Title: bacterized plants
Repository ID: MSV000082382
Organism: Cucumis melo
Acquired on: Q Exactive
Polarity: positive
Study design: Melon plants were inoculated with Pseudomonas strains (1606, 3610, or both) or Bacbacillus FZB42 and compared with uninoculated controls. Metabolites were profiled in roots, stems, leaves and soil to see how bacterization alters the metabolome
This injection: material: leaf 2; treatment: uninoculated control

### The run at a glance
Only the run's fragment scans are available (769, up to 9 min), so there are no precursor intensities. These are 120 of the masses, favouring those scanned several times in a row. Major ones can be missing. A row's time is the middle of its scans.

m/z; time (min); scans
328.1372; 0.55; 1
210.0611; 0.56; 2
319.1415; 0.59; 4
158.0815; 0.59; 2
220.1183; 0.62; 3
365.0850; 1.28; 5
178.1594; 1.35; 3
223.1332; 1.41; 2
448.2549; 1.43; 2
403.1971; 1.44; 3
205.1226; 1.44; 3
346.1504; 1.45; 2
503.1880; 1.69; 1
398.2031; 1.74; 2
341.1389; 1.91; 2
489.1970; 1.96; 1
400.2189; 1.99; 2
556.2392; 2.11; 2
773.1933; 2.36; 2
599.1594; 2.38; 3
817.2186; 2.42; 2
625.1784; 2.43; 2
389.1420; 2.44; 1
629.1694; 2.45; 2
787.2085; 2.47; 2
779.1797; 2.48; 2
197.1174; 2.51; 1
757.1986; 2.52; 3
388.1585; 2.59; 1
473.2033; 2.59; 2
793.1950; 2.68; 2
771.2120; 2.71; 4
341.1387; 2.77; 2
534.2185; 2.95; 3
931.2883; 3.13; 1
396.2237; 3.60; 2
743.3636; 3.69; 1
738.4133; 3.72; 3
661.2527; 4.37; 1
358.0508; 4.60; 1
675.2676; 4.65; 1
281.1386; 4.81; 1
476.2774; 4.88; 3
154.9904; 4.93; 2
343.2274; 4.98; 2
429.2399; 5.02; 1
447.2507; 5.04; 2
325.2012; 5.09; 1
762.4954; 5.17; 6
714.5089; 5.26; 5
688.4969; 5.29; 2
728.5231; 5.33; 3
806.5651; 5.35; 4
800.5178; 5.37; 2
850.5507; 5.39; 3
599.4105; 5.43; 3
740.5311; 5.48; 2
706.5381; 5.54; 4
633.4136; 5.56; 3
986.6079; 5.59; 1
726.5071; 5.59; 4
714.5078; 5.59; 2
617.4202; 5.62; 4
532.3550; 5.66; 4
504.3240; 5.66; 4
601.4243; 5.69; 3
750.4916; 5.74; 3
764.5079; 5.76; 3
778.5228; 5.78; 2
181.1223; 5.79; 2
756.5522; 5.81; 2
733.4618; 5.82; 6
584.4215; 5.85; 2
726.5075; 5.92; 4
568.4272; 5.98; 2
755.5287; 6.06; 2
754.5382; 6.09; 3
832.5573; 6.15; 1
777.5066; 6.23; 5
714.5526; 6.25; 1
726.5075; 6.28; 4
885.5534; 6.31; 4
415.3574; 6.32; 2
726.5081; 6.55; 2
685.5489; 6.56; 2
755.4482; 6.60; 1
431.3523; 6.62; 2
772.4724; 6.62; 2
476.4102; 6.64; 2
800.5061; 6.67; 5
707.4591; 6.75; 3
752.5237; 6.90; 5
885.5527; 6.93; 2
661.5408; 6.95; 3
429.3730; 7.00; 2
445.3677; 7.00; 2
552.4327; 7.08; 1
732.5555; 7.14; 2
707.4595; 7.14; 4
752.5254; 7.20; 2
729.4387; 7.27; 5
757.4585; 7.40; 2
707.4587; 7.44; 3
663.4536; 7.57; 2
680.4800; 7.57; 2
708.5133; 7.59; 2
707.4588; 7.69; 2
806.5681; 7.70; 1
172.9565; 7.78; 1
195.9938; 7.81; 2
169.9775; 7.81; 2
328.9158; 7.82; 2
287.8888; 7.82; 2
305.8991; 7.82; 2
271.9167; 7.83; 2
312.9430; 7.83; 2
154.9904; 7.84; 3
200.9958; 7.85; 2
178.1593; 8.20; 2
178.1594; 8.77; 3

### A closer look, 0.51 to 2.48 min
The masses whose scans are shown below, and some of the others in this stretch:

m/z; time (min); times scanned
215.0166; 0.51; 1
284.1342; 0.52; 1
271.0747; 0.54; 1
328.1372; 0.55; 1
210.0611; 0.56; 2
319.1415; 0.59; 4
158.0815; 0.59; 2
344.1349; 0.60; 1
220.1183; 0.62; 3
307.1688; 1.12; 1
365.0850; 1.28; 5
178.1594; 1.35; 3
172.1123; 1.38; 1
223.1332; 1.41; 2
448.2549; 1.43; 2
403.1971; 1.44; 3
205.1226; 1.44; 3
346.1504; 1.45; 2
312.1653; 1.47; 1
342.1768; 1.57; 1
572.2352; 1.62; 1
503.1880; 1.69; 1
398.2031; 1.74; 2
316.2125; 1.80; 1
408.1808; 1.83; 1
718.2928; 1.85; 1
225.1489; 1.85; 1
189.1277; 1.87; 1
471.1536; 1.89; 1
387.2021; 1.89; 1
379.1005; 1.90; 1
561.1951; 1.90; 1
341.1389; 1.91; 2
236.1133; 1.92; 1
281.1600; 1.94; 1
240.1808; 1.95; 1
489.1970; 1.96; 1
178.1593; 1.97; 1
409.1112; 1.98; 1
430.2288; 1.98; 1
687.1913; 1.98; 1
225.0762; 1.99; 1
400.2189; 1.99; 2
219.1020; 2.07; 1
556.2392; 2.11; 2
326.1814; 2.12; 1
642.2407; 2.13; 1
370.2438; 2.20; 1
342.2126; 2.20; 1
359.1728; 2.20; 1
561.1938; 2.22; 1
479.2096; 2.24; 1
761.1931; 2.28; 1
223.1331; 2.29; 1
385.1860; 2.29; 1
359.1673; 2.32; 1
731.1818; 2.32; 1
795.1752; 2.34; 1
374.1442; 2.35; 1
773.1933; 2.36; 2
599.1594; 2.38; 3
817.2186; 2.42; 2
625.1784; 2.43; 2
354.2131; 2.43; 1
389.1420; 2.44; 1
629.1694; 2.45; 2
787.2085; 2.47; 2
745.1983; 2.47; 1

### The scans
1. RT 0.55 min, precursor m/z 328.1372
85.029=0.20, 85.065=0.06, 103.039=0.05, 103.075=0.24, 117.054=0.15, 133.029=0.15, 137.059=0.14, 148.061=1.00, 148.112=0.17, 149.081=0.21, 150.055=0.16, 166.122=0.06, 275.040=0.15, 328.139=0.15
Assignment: Best ion formula, uncertain: C15H22NO7+. Estimated probability 0.74.

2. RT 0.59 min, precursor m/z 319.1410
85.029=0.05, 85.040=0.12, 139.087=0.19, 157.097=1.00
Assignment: Small ions: 157.097 C7H13N2O2+, 139.087 C7H11N2O+, 85.040 C3H5N2O+, 85.029 C4H5O2+. Candidate ion formulas, none certain: C15H19N4O4+, score 0.24.

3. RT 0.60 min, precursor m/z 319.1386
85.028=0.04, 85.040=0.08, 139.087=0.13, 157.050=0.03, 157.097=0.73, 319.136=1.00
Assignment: Small ions: 157.097 C7H13N2O2+, 139.087 C7H11N2O+, 85.040 C3H5N2O+, 85.028 C4H5O2+.

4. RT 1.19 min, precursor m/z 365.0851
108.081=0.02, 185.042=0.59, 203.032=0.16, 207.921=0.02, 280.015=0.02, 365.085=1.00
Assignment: Precursor loses C6H10O5 to 203.032. Likely formula C15H18O9 ([M+Na]+, ion C15H18NaO9+). Estimated probability 0.71.
Structure candidates for C15H18O9 [M+Na]+, most likely first: 0.25 Caffeic acid 3-glucoside, O=C(O)C=Cc1ccc(O)c(OC2OC(CO)C(O)C(O)C2O)c1 | 0.06 Glucocaffeic acid, O=C(O)C=Cc1ccc(OC2OC(CO)C(O)C(O)C2O)c(O)c1 | 0.03 O=C(O)C(=Cc1ccc(O)cc1)OC1OC(CO)C(O)C(O)C1O | 0.66 not listed

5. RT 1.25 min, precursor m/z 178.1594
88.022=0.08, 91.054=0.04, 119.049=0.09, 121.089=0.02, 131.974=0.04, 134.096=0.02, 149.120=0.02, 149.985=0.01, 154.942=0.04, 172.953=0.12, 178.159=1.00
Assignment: Best ion formula, uncertain: C12H20N+. This spectrum alone may not be enough to confirm it.

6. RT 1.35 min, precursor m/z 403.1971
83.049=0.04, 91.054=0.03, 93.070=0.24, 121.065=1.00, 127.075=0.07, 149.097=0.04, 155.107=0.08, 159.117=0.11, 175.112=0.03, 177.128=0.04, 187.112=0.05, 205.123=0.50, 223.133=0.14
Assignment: Precursor loses C6H12O6 to 223.133. Fragments: 205.123 C13H17O2+, 121.065 C8H9O+, 93.070 C7H9+. Likely formula C19H30O9 ([M+H]+, ion C19H31O9+). Estimated probability 0.84.

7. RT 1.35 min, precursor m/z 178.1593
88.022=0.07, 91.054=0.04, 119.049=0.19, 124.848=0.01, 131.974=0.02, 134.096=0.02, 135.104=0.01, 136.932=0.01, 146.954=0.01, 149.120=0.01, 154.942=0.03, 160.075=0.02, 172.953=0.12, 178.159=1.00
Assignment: Best ion formula, uncertain: C12H20N+. This spectrum alone may not be enough to confirm it.

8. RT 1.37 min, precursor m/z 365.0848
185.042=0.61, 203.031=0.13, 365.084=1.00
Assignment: Precursor loses C6H10O5 to 203.031. Likely formula C15H18O9 ([M+Na]+, ion C15H18NaO9+). Estimated probability 0.71.
Structure candidates for C15H18O9 [M+Na]+, most likely first: 0.25 Caffeic acid 3-glucoside, O=C(O)C=Cc1ccc(O)c(OC2OC(CO)C(O)C(O)C2O)c1 | 0.05 Glucocaffeic acid, O=C(O)C=Cc1ccc(OC2OC(CO)C(O)C(O)C2O)c(O)c1 | 0.04 O=C(O)C(=Cc1ccc(O)cc1)OC1OC(CO)C(O)C(O)C1O | 0.66 not listed

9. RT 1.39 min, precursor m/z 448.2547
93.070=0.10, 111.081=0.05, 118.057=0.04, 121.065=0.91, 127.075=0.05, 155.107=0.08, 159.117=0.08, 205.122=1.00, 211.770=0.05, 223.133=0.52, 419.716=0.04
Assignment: Best ion formula, uncertain: C21H38NO9+. Estimated probability 0.60.

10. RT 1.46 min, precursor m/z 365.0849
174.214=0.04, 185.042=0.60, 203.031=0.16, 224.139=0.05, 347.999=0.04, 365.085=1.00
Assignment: Precursor loses C6H10O5 to 203.031. Likely formula C15H18O9 ([M+Na]+, ion C15H18NaO9+). Estimated probability 0.70.
Structure candidates for C15H18O9 [M+Na]+, most likely first: 0.14 Caffeic acid 3-glucoside, O=C(O)C=Cc1ccc(O)c(OC2OC(CO)C(O)C(O)C2O)c1 | 0.06 Glucocaffeic acid, O=C(O)C=Cc1ccc(OC2OC(CO)C(O)C(O)C2O)c(O)c1 | 0.05 O=C(O)C(=Cc1ccc(O)cc1)OC1OC(CO)C(O)C(O)C1O | 0.04 CC(=O)OC(=O)c1ccccc1OC1OC(CO)C(O)C(O)C1O | 0.71 not listed

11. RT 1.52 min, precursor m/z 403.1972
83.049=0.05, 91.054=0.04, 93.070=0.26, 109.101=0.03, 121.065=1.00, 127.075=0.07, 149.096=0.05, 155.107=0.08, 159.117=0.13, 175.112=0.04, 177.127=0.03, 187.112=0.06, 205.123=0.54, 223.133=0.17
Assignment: Precursor loses C6H12O6 to 223.133. Likely formula C19H30O9 ([M+H]+, ion C19H31O9+). Estimated probability 0.84.

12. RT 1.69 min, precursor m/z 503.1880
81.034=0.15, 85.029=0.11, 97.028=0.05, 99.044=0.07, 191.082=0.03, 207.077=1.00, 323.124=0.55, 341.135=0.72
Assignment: Likely formula C21H30N2O12 ([M+H]+, ion C21H31N2O12+). Estimated probability 0.94.

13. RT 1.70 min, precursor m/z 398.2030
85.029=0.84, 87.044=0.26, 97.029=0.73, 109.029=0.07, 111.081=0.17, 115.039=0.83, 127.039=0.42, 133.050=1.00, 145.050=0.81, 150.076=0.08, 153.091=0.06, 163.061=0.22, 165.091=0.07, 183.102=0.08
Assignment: Fragments: 133.050 C5H9O4+, 85.029 C4H5O2+. Tentatively C=C(C)CCOC1OC(COC2OCC(O)C(O)C2O)C(O)C(O)C1O or a related isomer (C16H28O10, [M+NH4]+). Estimated probability 0.52. Class: Fatty Acyls.
Structure candidates for C16H28O10 [M+NH4]+, most likely first: 0.08 C=C(C)CCOC1OC(COC2OCC(O)C(O)C2O)C(O)C(O)C1O | 0.05 C=C(C)CCOC1OC(COC2OC(CO)C(O)C2O)C(O)C(O)C1O | 0.05 CCC=CCOC1OC(COC2OCC(O)C(O)C2O)C(O)C(O)C1O | 0.82 not listed

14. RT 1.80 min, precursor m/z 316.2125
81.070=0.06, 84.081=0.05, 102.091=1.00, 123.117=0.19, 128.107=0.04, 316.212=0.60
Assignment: Likely formula C16H29NO5 ([M+H]+, ion C16H30NO5+). Estimated probability 0.91. Class: Fatty Acyls.
Structure candidates for C16H29NO5 [M+H]+, most likely first: 0.11 COC(=O)CCC(=O)OCCN1C(C)(C)CC(O)CC1(C)C | 0.03 CC1(C)CC(OC(=O)CCCC(=O)O)CC(C)(C)N1CCO (in silico) | 0.03 COC(=O)CCC(=O)OC1CC(C)(C)N(CCO)C(C)(C)C1 (in silico) | 0.83 not listed

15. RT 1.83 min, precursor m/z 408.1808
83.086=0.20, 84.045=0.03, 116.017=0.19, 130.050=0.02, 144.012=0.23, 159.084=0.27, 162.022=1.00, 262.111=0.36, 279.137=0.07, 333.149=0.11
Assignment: Likely formula C16H29N3O7S ([M+H]+, ion C16H30N3O7S+). Estimated probability 1.00. Class: Carboxylic acids and derivatives.

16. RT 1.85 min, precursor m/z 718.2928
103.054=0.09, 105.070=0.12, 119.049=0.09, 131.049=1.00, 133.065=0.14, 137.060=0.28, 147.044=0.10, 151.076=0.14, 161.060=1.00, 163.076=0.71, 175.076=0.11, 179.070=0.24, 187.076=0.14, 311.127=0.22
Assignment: Likely formula C32H44O17 ([M+NH4]+, ion C32H48NO17+). Estimated probability 1.00.
Structure candidates for C32H44O17 [M+NH4]+, most likely first: 0.14 COc1cc(C=CCOC2OC(CO)C(O)C(O)C2O)ccc1OC(CO)C(O)c1ccc(OC2OC(CO)C(O)C(O)C2O)c(OC)c1 | 0.03 COc1cc(C=CCO)ccc1OC(CO)C(OC1OC(CO)C(O)C(O)C1O)c1ccc(OC2OC(CO)C(O)C(O)C2O)c(OC)c1 (in silico) | 0.83 not listed

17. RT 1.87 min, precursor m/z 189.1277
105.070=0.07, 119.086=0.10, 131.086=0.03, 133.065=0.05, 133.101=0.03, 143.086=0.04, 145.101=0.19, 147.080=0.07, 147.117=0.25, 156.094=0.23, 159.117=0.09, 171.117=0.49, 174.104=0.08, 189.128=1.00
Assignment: The ion is C13H17O+. Estimated probability 1.00.

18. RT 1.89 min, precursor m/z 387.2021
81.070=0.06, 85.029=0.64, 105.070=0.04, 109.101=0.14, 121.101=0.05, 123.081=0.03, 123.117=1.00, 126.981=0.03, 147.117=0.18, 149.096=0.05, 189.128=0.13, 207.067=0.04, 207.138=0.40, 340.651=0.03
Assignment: The ion is C19H31O8+. Estimated probability 0.99. Class: Prenol lipids.

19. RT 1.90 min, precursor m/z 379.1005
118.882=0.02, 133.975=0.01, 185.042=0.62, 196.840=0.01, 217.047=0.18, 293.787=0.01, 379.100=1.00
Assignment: Peaks explained: 217.047 C10H10NaO4+, 185.042 C6H10NaO5+. Likely formula C16H20O9 ([M+Na]+, ion C16H20NaO9+). Estimated probability 0.98.
Structure candidates for C16H20O9 [M+Na]+, most likely first: 0.07 Feruloyl Hexoside, COc1cc(C=CC(=O)OC2OC(CO)C(O)C(O)C2O)ccc1O | 0.07 COc1cc(C=CC(=O)O)ccc1OC1OC(CO)C(O)C(O)C1O | 0.86 not listed

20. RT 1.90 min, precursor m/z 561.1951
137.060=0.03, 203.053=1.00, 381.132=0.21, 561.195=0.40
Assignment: Precursor loses C6H12O6 to 381.132. [M+Na]+ of C26H34O12; probably Tanegoside (Not validated), COc1cc(C2OCC(C(OC3OC(CO)C(O)C(O)C3O)c3ccc(O)c(OC)c3)C2CO)ccc1O or a near isomer. Estimated probability 0.86.
Structure candidates for C26H34O12 [M+Na]+, most likely first: 0.18 Tanegoside (Not validated), COc1cc(C2OCC(C(OC3OC(CO)C(O)C(O)C3O)c3ccc(O)c(OC)c3)C2CO)ccc1O | 0.82 not listed

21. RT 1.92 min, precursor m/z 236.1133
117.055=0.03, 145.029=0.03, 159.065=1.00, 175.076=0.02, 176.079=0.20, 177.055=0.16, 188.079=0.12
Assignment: [M+NH4]+ of C9H14O6, probably triacetin, CC(=O)OCC(COC(C)=O)OC(C)=O. Estimated probability 0.79.
Structure candidates for C9H14O6 [M+NH4]+, most likely first: 0.79 triacetin, CC(=O)OCC(COC(C)=O)OC(C)=O | 0.07 1,1-diacetyloxypropan-2-yl acetate, CC(=O)OC(C)C(OC(C)=O)OC(C)=O | 0.14 not listed

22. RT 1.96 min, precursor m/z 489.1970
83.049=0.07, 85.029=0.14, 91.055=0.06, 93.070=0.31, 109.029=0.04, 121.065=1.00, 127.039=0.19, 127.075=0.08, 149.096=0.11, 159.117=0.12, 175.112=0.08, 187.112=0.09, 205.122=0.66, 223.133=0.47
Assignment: Fragment formulas: 223.133 C13H19O3+, 205.122 C13H17O2+, 127.039 C6H7O3+, 121.065 C8H9O+, 93.070 C7H9+, 85.029 C4H5O2+. The ion is C22H33O12+. Estimated probability 0.94.

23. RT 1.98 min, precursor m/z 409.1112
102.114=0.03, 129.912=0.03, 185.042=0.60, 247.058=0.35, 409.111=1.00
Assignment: Likely formula C17H22O10 ([M+Na]+, ion C17H22NaO10+). Estimated probability 0.99.

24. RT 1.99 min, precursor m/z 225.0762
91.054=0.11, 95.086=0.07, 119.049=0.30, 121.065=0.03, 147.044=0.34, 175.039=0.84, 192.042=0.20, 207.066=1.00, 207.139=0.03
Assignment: Neutral losses: H2O (water) to 207.066. Diagnostic: 147.044 coumaroyl acylium. Putatively Sinapic acid (C11H12O5, [M+H]+): COc1cc(C=CC(=O)O)cc(OC)c1O

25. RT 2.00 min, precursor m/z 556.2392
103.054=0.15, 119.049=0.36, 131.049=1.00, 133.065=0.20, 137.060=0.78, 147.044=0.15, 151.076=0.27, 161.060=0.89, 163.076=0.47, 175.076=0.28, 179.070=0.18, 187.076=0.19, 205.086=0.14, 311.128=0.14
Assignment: Tentatively COc1cc(C(OC2OC(CO)C(O)C(O)C2O)C(CO)Oc2ccc(C=CCO)cc2OC)ccc1O or a related isomer (C26H34O12, [M+NH4]+). Estimated probability 0.53.

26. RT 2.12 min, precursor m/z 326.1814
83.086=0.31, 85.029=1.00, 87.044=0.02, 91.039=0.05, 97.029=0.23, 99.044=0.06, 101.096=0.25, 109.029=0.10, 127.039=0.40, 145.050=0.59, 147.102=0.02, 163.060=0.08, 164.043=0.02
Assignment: Likely formula C13H24O8 ([M+NH4]+, ion C13H28NO8+). Estimated probability 0.98. Class: Fatty Acyls.

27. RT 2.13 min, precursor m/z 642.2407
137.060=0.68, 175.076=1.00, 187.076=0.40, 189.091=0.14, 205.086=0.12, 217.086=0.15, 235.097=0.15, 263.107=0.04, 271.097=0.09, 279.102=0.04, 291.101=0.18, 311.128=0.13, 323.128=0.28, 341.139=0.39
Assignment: Likely formula C29H36O15 ([M+NH4]+, ion C29H40NO15+). Estimated probability 0.99. Class: Lignan glycosides.

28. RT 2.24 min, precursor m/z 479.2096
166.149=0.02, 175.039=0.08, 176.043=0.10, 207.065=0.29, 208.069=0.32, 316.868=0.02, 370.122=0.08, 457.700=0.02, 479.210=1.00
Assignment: The ion is C19H36NaO12+. Another ion of the same compound would help confirm this.

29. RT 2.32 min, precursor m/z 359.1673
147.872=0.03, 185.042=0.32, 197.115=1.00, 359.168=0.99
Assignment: Precursor loses C6H10O5 to 197.115. Likely formula C15H28O8 ([M+Na]+, ion C15H28NaO8+). This scan alone may not settle the call. Estimated probability 0.87.

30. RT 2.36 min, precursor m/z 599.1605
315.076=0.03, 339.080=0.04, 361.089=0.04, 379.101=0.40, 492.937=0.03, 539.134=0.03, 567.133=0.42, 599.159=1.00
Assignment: Precursor loses CH4O to 567.133. Likely formula C24H32O16 ([M+Na]+, ion C24H32NaO16+). This scan alone may not settle the call. Estimated probability 0.80.

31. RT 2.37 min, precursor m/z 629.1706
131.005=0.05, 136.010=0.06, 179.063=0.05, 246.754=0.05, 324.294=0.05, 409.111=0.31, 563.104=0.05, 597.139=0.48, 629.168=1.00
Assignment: Best ion formula, uncertain: C25H34NaO17+. This scan alone may not settle the call.

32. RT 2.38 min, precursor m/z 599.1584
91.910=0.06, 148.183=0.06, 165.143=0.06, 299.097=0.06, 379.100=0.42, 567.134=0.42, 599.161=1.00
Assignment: Best ion formula, uncertain: C24H32NaO16+. Estimated probability 0.51.

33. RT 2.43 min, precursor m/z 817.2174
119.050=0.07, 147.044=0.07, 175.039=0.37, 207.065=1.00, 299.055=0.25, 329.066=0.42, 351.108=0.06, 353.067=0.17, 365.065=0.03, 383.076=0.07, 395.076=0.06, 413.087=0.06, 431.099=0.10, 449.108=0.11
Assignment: Fragments: 329.066 C17H13O7+, 207.065 C11H11O4+. Tentatively 7-O-(6-sinapoylglucosyl)isoorientin, COc1cc(C=CC(=O)OCC2OC(Oc3cc4oc(-c5ccc(O)c(O)c5)cc(=O)c4c(O)c3C3OC(CO)C(O)C(O)C3O)C(O)C(O)C2O)cc(OC)c1O or a related isomer (C38H40O20, [M+H]+). Estimated probability 0.53. Class: Flavonoids.
Structure candidates for C38H40O20 [M+H]+, most likely first: 0.27 7-O-(6-sinapoylglucosyl)isoorientin, COc1cc(C=CC(=O)OCC2OC(Oc3cc4oc(-c5ccc(O)c(O)c5)cc(=O)c4c(O)c3C3OC(CO)C(O)C(O)C3O)C(O)C(O)C2O)cc(OC)c1O | 0.73 not listed

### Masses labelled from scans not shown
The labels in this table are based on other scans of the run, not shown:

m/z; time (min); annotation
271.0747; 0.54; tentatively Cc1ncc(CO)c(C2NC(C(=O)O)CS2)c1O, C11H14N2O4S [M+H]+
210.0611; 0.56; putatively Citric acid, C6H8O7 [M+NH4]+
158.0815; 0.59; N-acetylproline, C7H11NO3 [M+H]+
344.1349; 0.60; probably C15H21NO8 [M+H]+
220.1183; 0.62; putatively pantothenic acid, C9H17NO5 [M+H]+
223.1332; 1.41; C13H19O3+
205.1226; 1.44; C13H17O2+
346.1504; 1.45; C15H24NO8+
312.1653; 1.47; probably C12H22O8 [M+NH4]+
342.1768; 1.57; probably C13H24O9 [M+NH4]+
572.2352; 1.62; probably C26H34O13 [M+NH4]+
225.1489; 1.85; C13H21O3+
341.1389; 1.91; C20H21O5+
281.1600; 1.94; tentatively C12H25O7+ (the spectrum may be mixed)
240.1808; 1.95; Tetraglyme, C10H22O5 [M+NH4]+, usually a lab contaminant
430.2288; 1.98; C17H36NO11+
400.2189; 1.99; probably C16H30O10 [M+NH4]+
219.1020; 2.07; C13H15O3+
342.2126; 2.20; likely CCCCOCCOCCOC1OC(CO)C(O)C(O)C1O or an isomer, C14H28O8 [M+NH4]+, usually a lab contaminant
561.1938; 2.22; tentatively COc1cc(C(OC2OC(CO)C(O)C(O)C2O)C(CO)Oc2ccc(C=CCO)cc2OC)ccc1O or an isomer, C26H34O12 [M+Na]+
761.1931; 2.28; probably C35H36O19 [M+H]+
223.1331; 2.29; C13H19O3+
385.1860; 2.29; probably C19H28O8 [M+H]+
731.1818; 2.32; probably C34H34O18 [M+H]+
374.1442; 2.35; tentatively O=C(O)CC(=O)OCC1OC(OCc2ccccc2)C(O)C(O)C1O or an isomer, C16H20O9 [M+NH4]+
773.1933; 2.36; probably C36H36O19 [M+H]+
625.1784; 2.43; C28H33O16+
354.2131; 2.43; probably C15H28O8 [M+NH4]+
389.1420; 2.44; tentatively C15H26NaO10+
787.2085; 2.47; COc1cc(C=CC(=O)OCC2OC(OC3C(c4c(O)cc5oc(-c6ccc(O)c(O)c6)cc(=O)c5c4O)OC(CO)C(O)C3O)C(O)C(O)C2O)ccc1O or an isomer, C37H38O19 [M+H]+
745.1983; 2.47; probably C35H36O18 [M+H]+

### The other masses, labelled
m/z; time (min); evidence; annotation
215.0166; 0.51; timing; probably [M+Na]+ of the molecule that gives 210.0611 (putatively Citric acid)
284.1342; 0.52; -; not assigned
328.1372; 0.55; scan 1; tentatively C15H22NO7+
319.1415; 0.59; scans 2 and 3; not assigned
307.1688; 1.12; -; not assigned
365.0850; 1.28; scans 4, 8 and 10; probably C15H18O9 [M+Na]+
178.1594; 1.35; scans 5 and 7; tentatively C12H20N+
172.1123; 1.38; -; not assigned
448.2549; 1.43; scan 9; tentatively C21H38NO9+
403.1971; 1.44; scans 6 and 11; probably C19H30O9 [M+H]+
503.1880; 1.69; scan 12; probably C21H30N2O12 [M+H]+
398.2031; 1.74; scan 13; tentatively C=C(C)CCOC1OC(COC2OCC(O)C(O)C2O)C(O)C(O)C1O or an isomer, C16H28O10 [M+NH4]+
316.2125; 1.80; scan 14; probably C16H29NO5 [M+H]+
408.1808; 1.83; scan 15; probably C16H29N3O7S [M+H]+
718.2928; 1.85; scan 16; probably C32H44O17 [M+NH4]+
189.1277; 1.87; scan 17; C13H17O+
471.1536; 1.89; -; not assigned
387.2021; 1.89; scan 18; C19H31O8+
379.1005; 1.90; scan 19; probably C16H20O9 [M+Na]+
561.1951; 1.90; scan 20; likely Tanegoside (Not validated) or an isomer, C26H34O12 [M+Na]+
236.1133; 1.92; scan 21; likely triacetin, C9H14O6 [M+NH4]+
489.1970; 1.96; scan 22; C22H33O12+
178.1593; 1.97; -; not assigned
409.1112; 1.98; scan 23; probably C17H22O10 [M+Na]+
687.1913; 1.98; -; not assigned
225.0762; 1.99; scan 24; putatively Sinapic acid, C11H12O5 [M+H]+
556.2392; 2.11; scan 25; tentatively COc1cc(C(OC2OC(CO)C(O)C(O)C2O)C(CO)Oc2ccc(C=CCO)cc2OC)ccc1O or an isomer, C26H34O12 [M+NH4]+
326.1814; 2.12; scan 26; probably C13H24O8 [M+NH4]+
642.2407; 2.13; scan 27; probably C29H36O15 [M+NH4]+
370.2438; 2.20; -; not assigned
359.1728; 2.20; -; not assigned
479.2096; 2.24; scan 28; probably C19H36NaO12+
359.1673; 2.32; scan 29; probably C15H28O8 [M+Na]+
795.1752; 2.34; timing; probably [M+Na]+ of the molecule that gives 773.1933 (C36H36O19)
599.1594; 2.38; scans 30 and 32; probably C24H32O16 [M+Na]+
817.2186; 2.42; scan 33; tentatively 7-O-(6-sinapoylglucosyl)isoorientin or an isomer, C38H40O20 [M+H]+
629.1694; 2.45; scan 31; tentatively C25H34NaO17+

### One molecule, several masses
- At 0.56 min, 2 masses probably come from one molecule, putatively Citric acid (C6H8O7): 210.0611 [M+NH4]+ and 215.0166 [M+Na]+.
- At 2.36 min, 2 masses probably come from one molecule, C36H36O19: 773.1933 [M+H]+ and 795.1752 [M+Na]+.